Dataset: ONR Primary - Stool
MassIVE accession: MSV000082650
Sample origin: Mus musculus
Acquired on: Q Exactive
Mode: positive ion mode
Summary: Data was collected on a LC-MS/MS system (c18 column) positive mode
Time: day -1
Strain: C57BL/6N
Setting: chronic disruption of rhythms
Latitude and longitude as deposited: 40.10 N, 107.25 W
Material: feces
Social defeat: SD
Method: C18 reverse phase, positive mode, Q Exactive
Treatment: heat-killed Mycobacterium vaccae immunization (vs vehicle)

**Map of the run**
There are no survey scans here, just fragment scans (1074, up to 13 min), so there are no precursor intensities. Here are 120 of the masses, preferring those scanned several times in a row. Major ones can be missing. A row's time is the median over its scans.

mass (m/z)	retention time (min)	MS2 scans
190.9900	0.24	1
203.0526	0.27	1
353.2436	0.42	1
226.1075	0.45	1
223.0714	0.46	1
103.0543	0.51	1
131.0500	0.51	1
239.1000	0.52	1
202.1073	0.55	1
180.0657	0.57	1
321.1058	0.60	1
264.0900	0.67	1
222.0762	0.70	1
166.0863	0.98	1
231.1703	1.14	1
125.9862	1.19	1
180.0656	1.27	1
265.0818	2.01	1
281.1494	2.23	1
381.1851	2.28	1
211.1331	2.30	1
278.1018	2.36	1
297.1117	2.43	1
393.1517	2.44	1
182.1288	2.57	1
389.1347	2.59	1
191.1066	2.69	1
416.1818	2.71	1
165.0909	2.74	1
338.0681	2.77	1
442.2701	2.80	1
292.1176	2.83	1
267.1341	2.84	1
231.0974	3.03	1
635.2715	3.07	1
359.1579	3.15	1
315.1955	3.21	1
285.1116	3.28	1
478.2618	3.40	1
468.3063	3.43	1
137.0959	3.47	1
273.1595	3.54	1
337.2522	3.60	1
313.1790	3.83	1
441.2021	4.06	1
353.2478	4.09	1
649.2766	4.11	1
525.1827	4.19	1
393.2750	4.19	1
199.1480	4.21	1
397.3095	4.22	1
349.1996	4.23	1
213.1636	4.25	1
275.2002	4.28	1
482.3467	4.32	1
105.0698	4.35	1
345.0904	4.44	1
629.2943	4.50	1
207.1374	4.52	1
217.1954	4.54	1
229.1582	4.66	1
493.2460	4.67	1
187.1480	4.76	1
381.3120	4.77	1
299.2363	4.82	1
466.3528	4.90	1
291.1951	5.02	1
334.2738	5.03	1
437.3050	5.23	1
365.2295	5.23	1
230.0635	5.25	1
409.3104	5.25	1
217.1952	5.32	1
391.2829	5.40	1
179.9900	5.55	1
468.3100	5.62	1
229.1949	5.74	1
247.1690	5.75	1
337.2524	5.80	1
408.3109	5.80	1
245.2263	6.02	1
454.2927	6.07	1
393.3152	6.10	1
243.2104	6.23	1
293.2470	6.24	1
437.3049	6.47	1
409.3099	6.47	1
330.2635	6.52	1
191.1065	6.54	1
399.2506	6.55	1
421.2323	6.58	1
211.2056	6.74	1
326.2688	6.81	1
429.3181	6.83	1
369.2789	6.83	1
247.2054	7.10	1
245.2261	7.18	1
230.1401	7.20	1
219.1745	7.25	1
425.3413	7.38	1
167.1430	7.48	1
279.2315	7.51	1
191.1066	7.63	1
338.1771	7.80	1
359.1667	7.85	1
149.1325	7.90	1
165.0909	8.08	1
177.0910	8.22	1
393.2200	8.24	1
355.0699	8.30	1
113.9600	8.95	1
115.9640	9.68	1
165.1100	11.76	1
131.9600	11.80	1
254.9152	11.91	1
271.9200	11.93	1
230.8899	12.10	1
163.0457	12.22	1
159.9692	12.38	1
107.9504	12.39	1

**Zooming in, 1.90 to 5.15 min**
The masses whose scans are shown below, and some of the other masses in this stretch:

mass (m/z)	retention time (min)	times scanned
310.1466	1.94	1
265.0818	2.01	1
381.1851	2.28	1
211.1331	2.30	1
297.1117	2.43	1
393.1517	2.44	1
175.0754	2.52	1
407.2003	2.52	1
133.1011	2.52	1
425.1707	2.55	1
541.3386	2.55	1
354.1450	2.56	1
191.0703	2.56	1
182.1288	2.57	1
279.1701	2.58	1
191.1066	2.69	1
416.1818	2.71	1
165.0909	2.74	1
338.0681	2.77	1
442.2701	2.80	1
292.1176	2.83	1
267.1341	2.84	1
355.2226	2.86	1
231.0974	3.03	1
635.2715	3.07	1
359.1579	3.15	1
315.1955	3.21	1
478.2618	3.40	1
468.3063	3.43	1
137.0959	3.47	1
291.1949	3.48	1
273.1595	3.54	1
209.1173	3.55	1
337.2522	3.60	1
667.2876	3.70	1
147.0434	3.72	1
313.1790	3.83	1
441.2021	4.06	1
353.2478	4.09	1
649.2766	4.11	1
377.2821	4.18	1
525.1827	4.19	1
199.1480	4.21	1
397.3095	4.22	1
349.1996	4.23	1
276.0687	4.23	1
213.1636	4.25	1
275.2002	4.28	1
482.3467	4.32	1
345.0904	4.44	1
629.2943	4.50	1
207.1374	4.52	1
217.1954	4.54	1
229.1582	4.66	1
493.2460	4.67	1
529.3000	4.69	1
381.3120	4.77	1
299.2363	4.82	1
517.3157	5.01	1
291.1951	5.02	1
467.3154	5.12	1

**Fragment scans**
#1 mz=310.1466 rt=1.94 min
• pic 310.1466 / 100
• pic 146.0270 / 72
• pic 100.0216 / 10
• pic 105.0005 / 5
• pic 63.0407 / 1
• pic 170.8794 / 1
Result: C16H24NO3S+; most likely C16H23NO3S as [M+H]+. No structure assigned. Confidence 0.98. Class: Carboxylic acids and derivatives.
Annotated peaks: 310.1466 C16H24NO3S+ precursor; 146.0270 C5H8NO2S+; 105.0005 C3H5O2S+; 100.0216 C4H6NS+
Candidates for C16H23NO3S [M+H]+, with the chance of each: CCC(C)(C)c1ccc(OCC2NC(C(=O)O)CS2)cc1, p=0.16; Cc1ccc(C(C)(C)C)c(OCC2NC(C(=O)O)CS2)c1, p=0.04; none of these, p=0.80

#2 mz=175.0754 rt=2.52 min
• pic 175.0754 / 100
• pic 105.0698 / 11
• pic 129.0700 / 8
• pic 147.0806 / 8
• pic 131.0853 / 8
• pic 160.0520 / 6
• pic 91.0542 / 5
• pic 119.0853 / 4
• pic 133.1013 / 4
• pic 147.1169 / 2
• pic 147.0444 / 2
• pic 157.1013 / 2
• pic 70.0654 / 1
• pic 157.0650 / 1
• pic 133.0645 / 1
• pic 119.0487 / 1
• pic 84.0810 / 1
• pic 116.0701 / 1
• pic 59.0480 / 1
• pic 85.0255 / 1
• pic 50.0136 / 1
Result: Losses from the precursor: CO to 147.0806, C2H4 to 147.0444, CO2 to 131.0853, CH2O2 to 129.0700. Fragments with one fitting formula: 131.0853 C10H11+, 129.0700 C10H9+, 119.0853 C9H11+, 105.0698 C8H9+, 91.0542 C7H7+, 84.0810 C5H10N+, 70.0654 C4H8N+. No formula scored well. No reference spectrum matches.

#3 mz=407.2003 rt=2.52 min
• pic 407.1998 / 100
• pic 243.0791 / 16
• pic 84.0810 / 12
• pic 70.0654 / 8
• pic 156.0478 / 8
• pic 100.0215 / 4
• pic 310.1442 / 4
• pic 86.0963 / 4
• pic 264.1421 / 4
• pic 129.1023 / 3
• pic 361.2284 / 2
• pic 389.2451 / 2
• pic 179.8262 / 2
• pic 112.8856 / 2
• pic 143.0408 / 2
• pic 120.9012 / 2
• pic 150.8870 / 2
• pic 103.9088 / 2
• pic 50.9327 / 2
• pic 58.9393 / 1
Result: Fragments with one fitting formula: 129.1023 C6H13N2O+, 86.0963 C5H12N+, 84.0810 C5H10N+, 70.0654 C4H8N+. Formula candidates: C21H31N2O4S+, score 0.20. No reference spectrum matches.

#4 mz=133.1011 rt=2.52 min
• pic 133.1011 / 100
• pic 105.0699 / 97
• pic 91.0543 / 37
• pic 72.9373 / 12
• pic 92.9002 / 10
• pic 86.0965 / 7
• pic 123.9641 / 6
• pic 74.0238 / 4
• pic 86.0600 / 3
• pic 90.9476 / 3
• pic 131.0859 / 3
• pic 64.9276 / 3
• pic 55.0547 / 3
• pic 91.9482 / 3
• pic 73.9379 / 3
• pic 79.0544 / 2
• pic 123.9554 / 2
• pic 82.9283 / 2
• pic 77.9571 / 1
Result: Composition C10H13+; not identified further. A better scan would help confirm this. Confidence 0.98.
Annotated peaks: 133.1011 C10H13+ precursor; 105.0699 C8H9+ loss of C2H4; 91.0543 C7H7+ loss of C3H6

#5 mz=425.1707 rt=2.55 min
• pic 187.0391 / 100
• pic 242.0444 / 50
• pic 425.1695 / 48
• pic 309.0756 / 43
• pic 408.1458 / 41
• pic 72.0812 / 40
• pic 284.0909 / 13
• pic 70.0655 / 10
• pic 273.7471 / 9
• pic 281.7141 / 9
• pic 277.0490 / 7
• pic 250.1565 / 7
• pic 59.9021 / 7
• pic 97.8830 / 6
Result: Composition C23H25N2O6+; not identified further. Confidence 0.96.
Annotated peaks: 425.1695 C23H25N2O6+ precursor; 408.1458 C23H22NO6+ loss of NH3; 309.0756 C18H13O5+; 284.0909 C16H14NO4+; 277.0490 C17H9O4+; 242.0444 C13H8NO4+; 187.0391 C11H7O3+; 72.0812 C4H10N+; 70.0655 C4H8N+

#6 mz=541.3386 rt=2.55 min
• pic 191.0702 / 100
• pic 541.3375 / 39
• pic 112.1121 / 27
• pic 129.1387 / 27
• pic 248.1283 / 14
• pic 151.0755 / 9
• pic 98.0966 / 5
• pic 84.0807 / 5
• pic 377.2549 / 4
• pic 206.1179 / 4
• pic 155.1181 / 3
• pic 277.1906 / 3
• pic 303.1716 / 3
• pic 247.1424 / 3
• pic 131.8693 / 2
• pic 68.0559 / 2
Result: C30H45N4O5+; most likely C30H44N4O5 as [M+H]+. No structure assigned. Confidence 0.90.
Annotated peaks: 541.3375 C30H45N4O5+ precursor; 377.2549 C20H33N4O3+; 248.1283 C14H18NO3+; 191.0702 C11H11O3+; 151.0755 C9H11O2+; 129.1387 C7H17N2+; 112.1121 C7H14N+; 98.0966 C6H12N+; 84.0807 C5H10N+

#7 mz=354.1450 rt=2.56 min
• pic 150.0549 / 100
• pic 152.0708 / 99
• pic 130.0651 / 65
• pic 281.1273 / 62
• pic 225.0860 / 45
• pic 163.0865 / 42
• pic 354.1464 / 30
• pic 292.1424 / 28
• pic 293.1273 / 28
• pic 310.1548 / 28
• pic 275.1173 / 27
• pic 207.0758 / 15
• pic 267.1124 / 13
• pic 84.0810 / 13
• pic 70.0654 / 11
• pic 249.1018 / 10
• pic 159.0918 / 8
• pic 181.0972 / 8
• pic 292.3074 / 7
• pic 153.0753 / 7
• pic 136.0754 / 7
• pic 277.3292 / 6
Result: C19H20N3O4+; most likely C19H19N3O4 as [M+H]+. No structure assigned. Confidence 0.86.
Annotated peaks: 354.1464 C19H20N3O4+ precursor; 310.1548 C18H20N3O2+ loss of CO2; 275.1173 C18H15N2O+ loss of CH5NO3; 267.1124 C16H15N2O2+ loss of C3H5NO2; 249.1018 C16H13N2O+; 207.0758 C10H11N2O3+; 181.0972 C9H13N2O2+; 163.0865 C9H11N2O+; 159.0918 C10H11N2+; 152.0708 C8H10NO2+; 150.0549 C8H8NO2+; 136.0754 C8H10NO+; 130.0651 C9H8N+; 84.0810 C5H10N+; 70.0654 C4H8N+
Candidates for C19H19N3O4 [M+H]+, with the chance of each: Cc1ncc(CO)c(C2NC(C(=O)O)Cc3c2[nH]c2ccccc32)c1O, p=0.46; Cc1ncc(CO)c(C=NC(Cc2c[nH]c3ccccc23)C(=O)O)c1O, p=0.09; O=C(O)C1=CC(=CC=NC(Cc2c[nH]c3ccccc23)C(=O)O)CCN1, p=0.03; none of these, p=0.42

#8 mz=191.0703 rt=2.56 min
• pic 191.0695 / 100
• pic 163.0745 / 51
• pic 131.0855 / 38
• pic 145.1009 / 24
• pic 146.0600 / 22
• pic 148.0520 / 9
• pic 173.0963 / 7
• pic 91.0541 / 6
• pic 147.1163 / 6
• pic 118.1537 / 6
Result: Tentative composition C11H11O3+. Confidence 0.72.
Annotated peaks: 191.0695 C11H11O3+ precursor; 163.0745 C10H11O2+ loss of CO; 148.0520 C9H8O2+•; 91.0541 C7H7+
Candidates for C11H10O3 [M+H]+, with the chance of each: 4-methoxy-6,7-dihydronaphthalene-1,2-dione, COC1=CC(=O)C(=O)C2=CCCC=C12, p=0.16; none of these, p=0.84

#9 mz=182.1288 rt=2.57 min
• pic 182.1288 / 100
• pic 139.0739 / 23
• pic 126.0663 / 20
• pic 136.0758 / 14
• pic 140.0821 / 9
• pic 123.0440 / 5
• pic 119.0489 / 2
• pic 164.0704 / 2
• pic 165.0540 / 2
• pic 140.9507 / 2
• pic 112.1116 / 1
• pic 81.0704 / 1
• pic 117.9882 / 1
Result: C9H16N3O+; most likely C9H15N3O as [M+H]+. No structure assigned. Confidence 0.72.
Annotated peaks: 182.1288 C9H16N3O+ precursor; 140.0821 C6H10N3O+ loss of C3H6; 139.0739 C6H9N3O+•; 136.0758 C8H10NO+ loss of CH6N2; 126.0663 C5H8N3O+ loss of C4H8; 112.1116 C7H14N+ loss of C2H2N2O; 81.0704 C6H9+

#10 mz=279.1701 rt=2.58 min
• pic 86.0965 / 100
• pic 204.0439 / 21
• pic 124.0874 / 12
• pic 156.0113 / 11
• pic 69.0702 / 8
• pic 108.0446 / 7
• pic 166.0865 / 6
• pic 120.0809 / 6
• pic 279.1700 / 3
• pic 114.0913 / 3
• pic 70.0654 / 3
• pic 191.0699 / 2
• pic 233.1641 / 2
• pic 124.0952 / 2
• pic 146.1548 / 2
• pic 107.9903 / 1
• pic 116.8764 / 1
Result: C15H23N2O3+; most likely C15H22N2O3 as [M+H]+. No structure assigned. Confidence 0.99. Class: Carboxylic acids and derivatives.
Annotated peaks: 279.1700 C15H23N2O3+ precursor; 166.0865 C9H12NO2+; 120.0809 C8H10N+; 108.0446 C6H6NO+; 86.0965 C5H12N+; 69.0702 C5H9+
Candidates for C15H22N2O3 [M+H]+, with the chance of each: H-Ile-Phe, CCC(C)C(N)C(=O)NC(Cc1ccccc1)C(=O)O, p=0.16; H-Leu-Phe-OH, CC(C)CC(N)C(=O)NC(Cc1ccccc1)C(=O)O, p=0.12; none of these, p=0.72

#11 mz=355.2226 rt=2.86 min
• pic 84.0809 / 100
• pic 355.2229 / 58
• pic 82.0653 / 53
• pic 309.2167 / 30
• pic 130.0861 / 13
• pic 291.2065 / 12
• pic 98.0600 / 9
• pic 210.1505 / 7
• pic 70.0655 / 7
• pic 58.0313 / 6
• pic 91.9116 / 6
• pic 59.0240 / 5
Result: C18H31N2O5+ fits the precursor's mass; [M+H]+ of C18H30N2O5. Structure not assigned.
Annotated peaks: 355.2229 C18H31N2O5+ precursor; 309.2167 C17H29N2O3+ loss of CH2O2; 291.2065 C17H27N2O2+ loss of CH2O2 + H2O; 130.0861 C6H12NO2+; 98.0600 C5H8NO+; 84.0809 C5H10N+; 82.0653 C5H8N+; 70.0655 C4H8N+

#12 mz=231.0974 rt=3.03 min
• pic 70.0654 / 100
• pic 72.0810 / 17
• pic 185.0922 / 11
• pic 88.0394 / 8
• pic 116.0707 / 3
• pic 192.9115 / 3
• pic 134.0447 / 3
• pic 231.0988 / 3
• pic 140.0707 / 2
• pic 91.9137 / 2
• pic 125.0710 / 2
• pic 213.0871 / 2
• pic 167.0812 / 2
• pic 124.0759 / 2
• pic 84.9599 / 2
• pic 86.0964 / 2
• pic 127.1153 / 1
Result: C9H15N2O5+; most likely C9H14N2O5 as [M+H]+. No structure assigned. Confidence 0.99. Class: Carboxylic acids and derivatives.
Annotated peaks: 231.0988 C9H15N2O5+ precursor; 185.0922 C8H13N2O3+ loss of CH2O2; 88.0394 C3H6NO2+; 72.0810 C4H10N+; 70.0654 C4H8N+
Candidates for C9H14N2O5 [M+H]+, with the chance of each: H-Pro-Asp-OH, O=C(O)CC(NC(=O)C1CCCN1)C(=O)O, p=0.11; Aspartyl-proline, NC(CC(=O)O)C(=O)N1CCCC1C(=O)O, p=0.08; 2-(2-aminopent-4-enoylamino)butanedioic acid, C=CCC(N)C(=O)NC(CC(=O)O)C(=O)O, p=0.07; none of these, p=0.74

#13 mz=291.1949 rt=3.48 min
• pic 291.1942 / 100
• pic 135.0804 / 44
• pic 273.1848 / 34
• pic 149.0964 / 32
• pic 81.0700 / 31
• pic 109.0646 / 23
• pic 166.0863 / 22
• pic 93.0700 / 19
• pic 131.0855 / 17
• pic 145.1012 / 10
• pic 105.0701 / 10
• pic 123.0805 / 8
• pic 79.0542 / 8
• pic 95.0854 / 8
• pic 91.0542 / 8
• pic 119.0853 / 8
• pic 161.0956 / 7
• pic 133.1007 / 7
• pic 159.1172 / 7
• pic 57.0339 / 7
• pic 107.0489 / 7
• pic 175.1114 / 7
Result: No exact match. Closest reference: FA 18:4;O ([M+H]+ 293.2111), shifted by -2.0157 (-H2). Ion C18H27O3+, neutral C18H26O3. The scaffold is a hypothesis.
Annotated peaks: 291.1942 C18H27O3+ precursor; 273.1848 C18H25O2+ loss of H2O; 175.1114 C12H15O+; 161.0956 C11H13O+; 159.1172 C12H15+; 149.0964 C10H13O+; 145.1012 C11H13+; 135.0804 C9H11O+; 133.1007 C10H13+; 131.0855 C10H11+; 123.0805 C8H11O+; 119.0853 C9H11+; 109.0646 C7H9O+; 107.0489 C7H7O+; 105.0701 C8H9+; 95.0854 C7H11+; 93.0700 C7H9+; 91.0542 C7H7+; 81.0700 C6H9+; 79.0542 C6H7+

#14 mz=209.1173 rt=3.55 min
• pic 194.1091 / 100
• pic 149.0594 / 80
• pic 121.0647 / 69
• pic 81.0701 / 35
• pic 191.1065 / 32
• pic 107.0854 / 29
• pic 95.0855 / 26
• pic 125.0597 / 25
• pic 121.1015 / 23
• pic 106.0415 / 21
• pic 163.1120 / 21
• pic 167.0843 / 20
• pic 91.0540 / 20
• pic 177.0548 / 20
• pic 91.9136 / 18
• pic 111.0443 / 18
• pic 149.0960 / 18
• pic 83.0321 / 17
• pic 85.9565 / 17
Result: Composition C12H17O3+; not identified further. Confidence 0.97.
Annotated peaks: 191.1065 C12H15O2+ loss of H2O; 163.1120 C11H15O+ loss of CH2O2; 149.0960 C10H13O+ loss of C2H4O2; 149.0594 C9H9O2+ loss of C3H8O; 125.0597 C7H9O2+ loss of C5H8O; 121.1015 C9H13+ loss of C3H4O3; 121.0647 C8H9O+ loss of C4H8O2; 111.0443 C6H7O2+ loss of C6H10O; 107.0854 C8H11+; 106.0415 C7H6O+•; 95.0855 C7H11+; 91.0540 C7H7+; 81.0701 C6H9+

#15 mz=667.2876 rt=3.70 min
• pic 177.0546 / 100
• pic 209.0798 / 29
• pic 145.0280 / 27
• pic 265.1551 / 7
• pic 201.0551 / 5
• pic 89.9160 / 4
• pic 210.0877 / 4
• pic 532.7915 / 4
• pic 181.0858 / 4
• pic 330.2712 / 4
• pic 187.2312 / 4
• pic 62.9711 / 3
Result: Tentative composition C35H43N2O11+. Confidence 0.75.
Annotated peaks: 265.1551 C14H21N2O3+; 201.0551 C12H9O3+; 177.0546 C10H9O3+; 145.0280 C9H5O2+

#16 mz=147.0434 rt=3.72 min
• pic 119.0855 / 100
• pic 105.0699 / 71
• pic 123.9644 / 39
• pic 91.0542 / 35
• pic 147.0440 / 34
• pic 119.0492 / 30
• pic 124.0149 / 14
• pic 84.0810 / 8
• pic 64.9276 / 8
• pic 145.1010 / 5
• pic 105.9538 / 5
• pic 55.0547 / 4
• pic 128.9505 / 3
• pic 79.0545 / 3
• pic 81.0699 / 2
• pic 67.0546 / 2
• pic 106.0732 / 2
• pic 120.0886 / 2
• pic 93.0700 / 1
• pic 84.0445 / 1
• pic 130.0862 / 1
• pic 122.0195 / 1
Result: Composition C9H7O2+; not identified further.

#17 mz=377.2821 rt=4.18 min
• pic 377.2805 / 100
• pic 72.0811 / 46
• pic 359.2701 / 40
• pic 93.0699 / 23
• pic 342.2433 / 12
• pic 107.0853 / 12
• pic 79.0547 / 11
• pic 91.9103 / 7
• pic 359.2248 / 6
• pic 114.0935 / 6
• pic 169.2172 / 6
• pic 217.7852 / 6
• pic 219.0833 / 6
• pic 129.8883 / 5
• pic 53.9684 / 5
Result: Fragments with one fitting formula: 107.0853 C8H11+, 93.0699 C7H9+, 79.0547 C6H7+, 72.0811 C4H10N+. No formula scored well. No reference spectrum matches.

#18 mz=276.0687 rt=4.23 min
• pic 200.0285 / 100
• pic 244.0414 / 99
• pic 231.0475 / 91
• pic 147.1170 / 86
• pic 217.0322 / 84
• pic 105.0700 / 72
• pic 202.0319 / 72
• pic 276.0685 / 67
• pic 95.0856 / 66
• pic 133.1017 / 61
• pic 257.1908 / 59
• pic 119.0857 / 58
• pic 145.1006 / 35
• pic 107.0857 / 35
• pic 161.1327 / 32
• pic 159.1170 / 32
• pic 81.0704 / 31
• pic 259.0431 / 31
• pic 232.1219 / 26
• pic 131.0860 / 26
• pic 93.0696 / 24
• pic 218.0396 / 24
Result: Tentative composition C14H14NO3S+. A better scan would help confirm this. Confidence 0.89.
Annotated peaks: 276.0685 C14H14NO3S+ precursor; 259.0431 C14H11O3S+ loss of NH3; 231.0475 C13H11O2S+ loss of CH3NO; 218.0396 C12H10O2S+•; 217.0322 C12H9O2S+ loss of C2H5NO; 202.0319 C11H8NOS+ loss of C3H6O2; 200.0285 C12H8OS+•; 145.1006 C11H13+; 131.0860 C10H11+; 119.0857 C9H11+; 107.0857 C8H11+; 105.0700 C8H9+; 93.0696 C7H9+; 81.0704 C6H9+

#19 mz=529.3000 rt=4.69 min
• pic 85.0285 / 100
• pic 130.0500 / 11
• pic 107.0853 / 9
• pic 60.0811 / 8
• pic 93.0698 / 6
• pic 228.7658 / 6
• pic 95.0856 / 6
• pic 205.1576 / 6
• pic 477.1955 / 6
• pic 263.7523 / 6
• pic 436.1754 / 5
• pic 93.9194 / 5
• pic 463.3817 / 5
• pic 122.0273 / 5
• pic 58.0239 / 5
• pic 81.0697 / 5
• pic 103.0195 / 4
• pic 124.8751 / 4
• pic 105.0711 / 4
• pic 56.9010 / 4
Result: Fragments with one fitting formula: 130.0500 C5H8NO3+, 107.0853 C8H11+, 95.0856 C7H11+, 93.0698 C7H9+, 85.0285 C4H5O2+, 81.0697 C6H9+, 60.0811 C3H10N+. No formula scored well. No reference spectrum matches.

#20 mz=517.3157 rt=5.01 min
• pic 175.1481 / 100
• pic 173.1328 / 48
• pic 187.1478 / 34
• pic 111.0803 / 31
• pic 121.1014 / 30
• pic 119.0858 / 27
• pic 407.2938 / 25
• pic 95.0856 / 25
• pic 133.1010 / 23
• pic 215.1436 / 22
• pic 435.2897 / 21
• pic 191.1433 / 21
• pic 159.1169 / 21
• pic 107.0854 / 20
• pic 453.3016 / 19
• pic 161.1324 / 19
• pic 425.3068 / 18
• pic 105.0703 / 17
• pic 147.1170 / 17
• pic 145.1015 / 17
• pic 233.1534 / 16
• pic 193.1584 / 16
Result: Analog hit: ilexgeninA | CC1CCC2(C(=O)O)CCC3(C)C(=CCC4C5(C)CCC(O)C(C)(C(=O)O)C5CCC43C)C2C1(C)O | [M+H]+ | delta +13.9793 | +O -H2. Likely C30H44O7, observed as [M+H]+. Reads as CH2 oxidized to a carbonyl. The scaffold is a hypothesis.
Annotated peaks: 453.3016 C29H41O4+ loss of CH2O2 + H2O; 435.2897 C29H39O3+; 407.2938 C28H39O2+; 233.1534 C15H21O2+; 215.1436 C15H19O+; 193.1584 C13H21O+; 191.1433 C13H19O+; 187.1478 C14H19+; 175.1481 C13H19+; 173.1328 C13H17+; 161.1324 C12H17+; 159.1169 C12H15+; 147.1170 C11H15+; 145.1015 C11H13+; 133.1010 C10H13+; 121.1014 C9H13+; 119.0858 C9H11+; 107.0854 C8H11+; 105.0703 C8H9+; 95.0856 C7H11+

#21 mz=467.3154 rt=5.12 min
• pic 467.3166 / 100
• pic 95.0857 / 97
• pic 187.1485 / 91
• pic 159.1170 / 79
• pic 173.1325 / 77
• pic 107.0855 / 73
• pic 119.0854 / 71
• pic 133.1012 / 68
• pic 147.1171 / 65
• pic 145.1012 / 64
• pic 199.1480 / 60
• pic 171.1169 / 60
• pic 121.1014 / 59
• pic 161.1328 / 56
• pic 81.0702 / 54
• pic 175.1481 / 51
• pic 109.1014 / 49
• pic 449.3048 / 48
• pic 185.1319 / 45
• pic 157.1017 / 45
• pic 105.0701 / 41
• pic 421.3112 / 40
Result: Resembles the [M+H-H2O]+ spectrum of enoxolone (CC1(C(=O)O)CCC2(C)CCC3(C)C(=CC(=O)C4C5(C)CCC(O)C(C)(C)C5CCC43C)C2C1, m/z 453.3363); the precursor differs by +O -H2. That gives C30H43O4+. The link is tentative.
Annotated peaks: 467.3166 C30H43O4+ precursor; 449.3048 C30H41O3+ loss of H2O; 421.3112 C29H41O2+ loss of CH2O2; 199.1480 C15H19+; 187.1485 C14H19+; 185.1319 C14H17+; 175.1481 C13H19+; 173.1325 C13H17+; 171.1169 C13H15+; 161.1328 C12H17+; 159.1170 C12H15+; 157.1017 C12H13+; 147.1171 C11H15+; 145.1012 C11H13+; 133.1012 C10H13+; 121.1014 C9H13+; 119.0854 C9H11+; 109.1014 C8H13+; 107.0855 C8H11+; 105.0701 C8H9+; 95.0857 C7H11+; 81.0702 C6H9+

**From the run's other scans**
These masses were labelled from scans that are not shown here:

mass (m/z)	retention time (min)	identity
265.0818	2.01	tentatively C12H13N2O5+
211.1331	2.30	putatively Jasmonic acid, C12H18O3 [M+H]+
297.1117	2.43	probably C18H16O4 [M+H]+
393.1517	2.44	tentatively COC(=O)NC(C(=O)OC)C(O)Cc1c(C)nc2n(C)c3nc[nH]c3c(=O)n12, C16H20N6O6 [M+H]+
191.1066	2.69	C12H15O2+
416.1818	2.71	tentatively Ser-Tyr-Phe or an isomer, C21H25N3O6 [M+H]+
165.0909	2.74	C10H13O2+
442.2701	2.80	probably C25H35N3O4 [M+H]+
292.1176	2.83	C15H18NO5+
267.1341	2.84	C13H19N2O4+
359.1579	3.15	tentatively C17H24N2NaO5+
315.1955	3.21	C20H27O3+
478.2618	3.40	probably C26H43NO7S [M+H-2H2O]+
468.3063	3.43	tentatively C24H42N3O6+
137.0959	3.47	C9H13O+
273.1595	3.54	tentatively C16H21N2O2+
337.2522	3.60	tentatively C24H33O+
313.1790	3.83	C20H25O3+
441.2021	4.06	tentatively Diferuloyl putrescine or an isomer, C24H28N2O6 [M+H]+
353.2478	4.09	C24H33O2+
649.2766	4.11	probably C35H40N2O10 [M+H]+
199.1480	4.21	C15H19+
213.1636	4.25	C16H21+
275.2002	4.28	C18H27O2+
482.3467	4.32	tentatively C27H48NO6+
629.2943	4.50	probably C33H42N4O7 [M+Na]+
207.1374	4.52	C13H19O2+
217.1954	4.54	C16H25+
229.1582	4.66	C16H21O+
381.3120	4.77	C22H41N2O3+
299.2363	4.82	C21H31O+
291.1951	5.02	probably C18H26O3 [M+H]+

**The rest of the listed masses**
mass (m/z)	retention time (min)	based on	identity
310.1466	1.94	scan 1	probably C16H23NO3S [M+H]+
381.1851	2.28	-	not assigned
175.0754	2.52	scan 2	not assigned
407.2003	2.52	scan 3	not assigned
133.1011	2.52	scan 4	probably C10H13+
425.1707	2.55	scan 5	C23H25N2O6+
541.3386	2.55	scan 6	probably C30H44N4O5 [M+H]+
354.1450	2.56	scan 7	probably C19H19N3O4 [M+H]+
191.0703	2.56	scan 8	tentatively C11H11O3+
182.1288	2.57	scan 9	probably C9H15N3O [M+H]+
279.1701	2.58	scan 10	probably C15H22N2O3 [M+H]+
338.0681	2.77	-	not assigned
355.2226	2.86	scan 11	probably C18H30N2O5 [M+H]+
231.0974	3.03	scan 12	probably C9H14N2O5 [M+H]+
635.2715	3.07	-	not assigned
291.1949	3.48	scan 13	probably C18H26O3 [M+H]+
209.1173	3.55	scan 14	C12H17O3+
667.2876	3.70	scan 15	tentatively C35H43N2O11+
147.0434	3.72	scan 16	probably C9H7O2+
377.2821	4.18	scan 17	not assigned
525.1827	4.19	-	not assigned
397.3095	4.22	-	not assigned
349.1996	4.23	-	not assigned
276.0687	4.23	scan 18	tentatively C14H14NO3S+
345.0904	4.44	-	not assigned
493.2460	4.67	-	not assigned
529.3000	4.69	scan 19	not assigned
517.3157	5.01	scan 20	probably C30H44O7 [M+H]+
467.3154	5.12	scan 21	C30H43O4+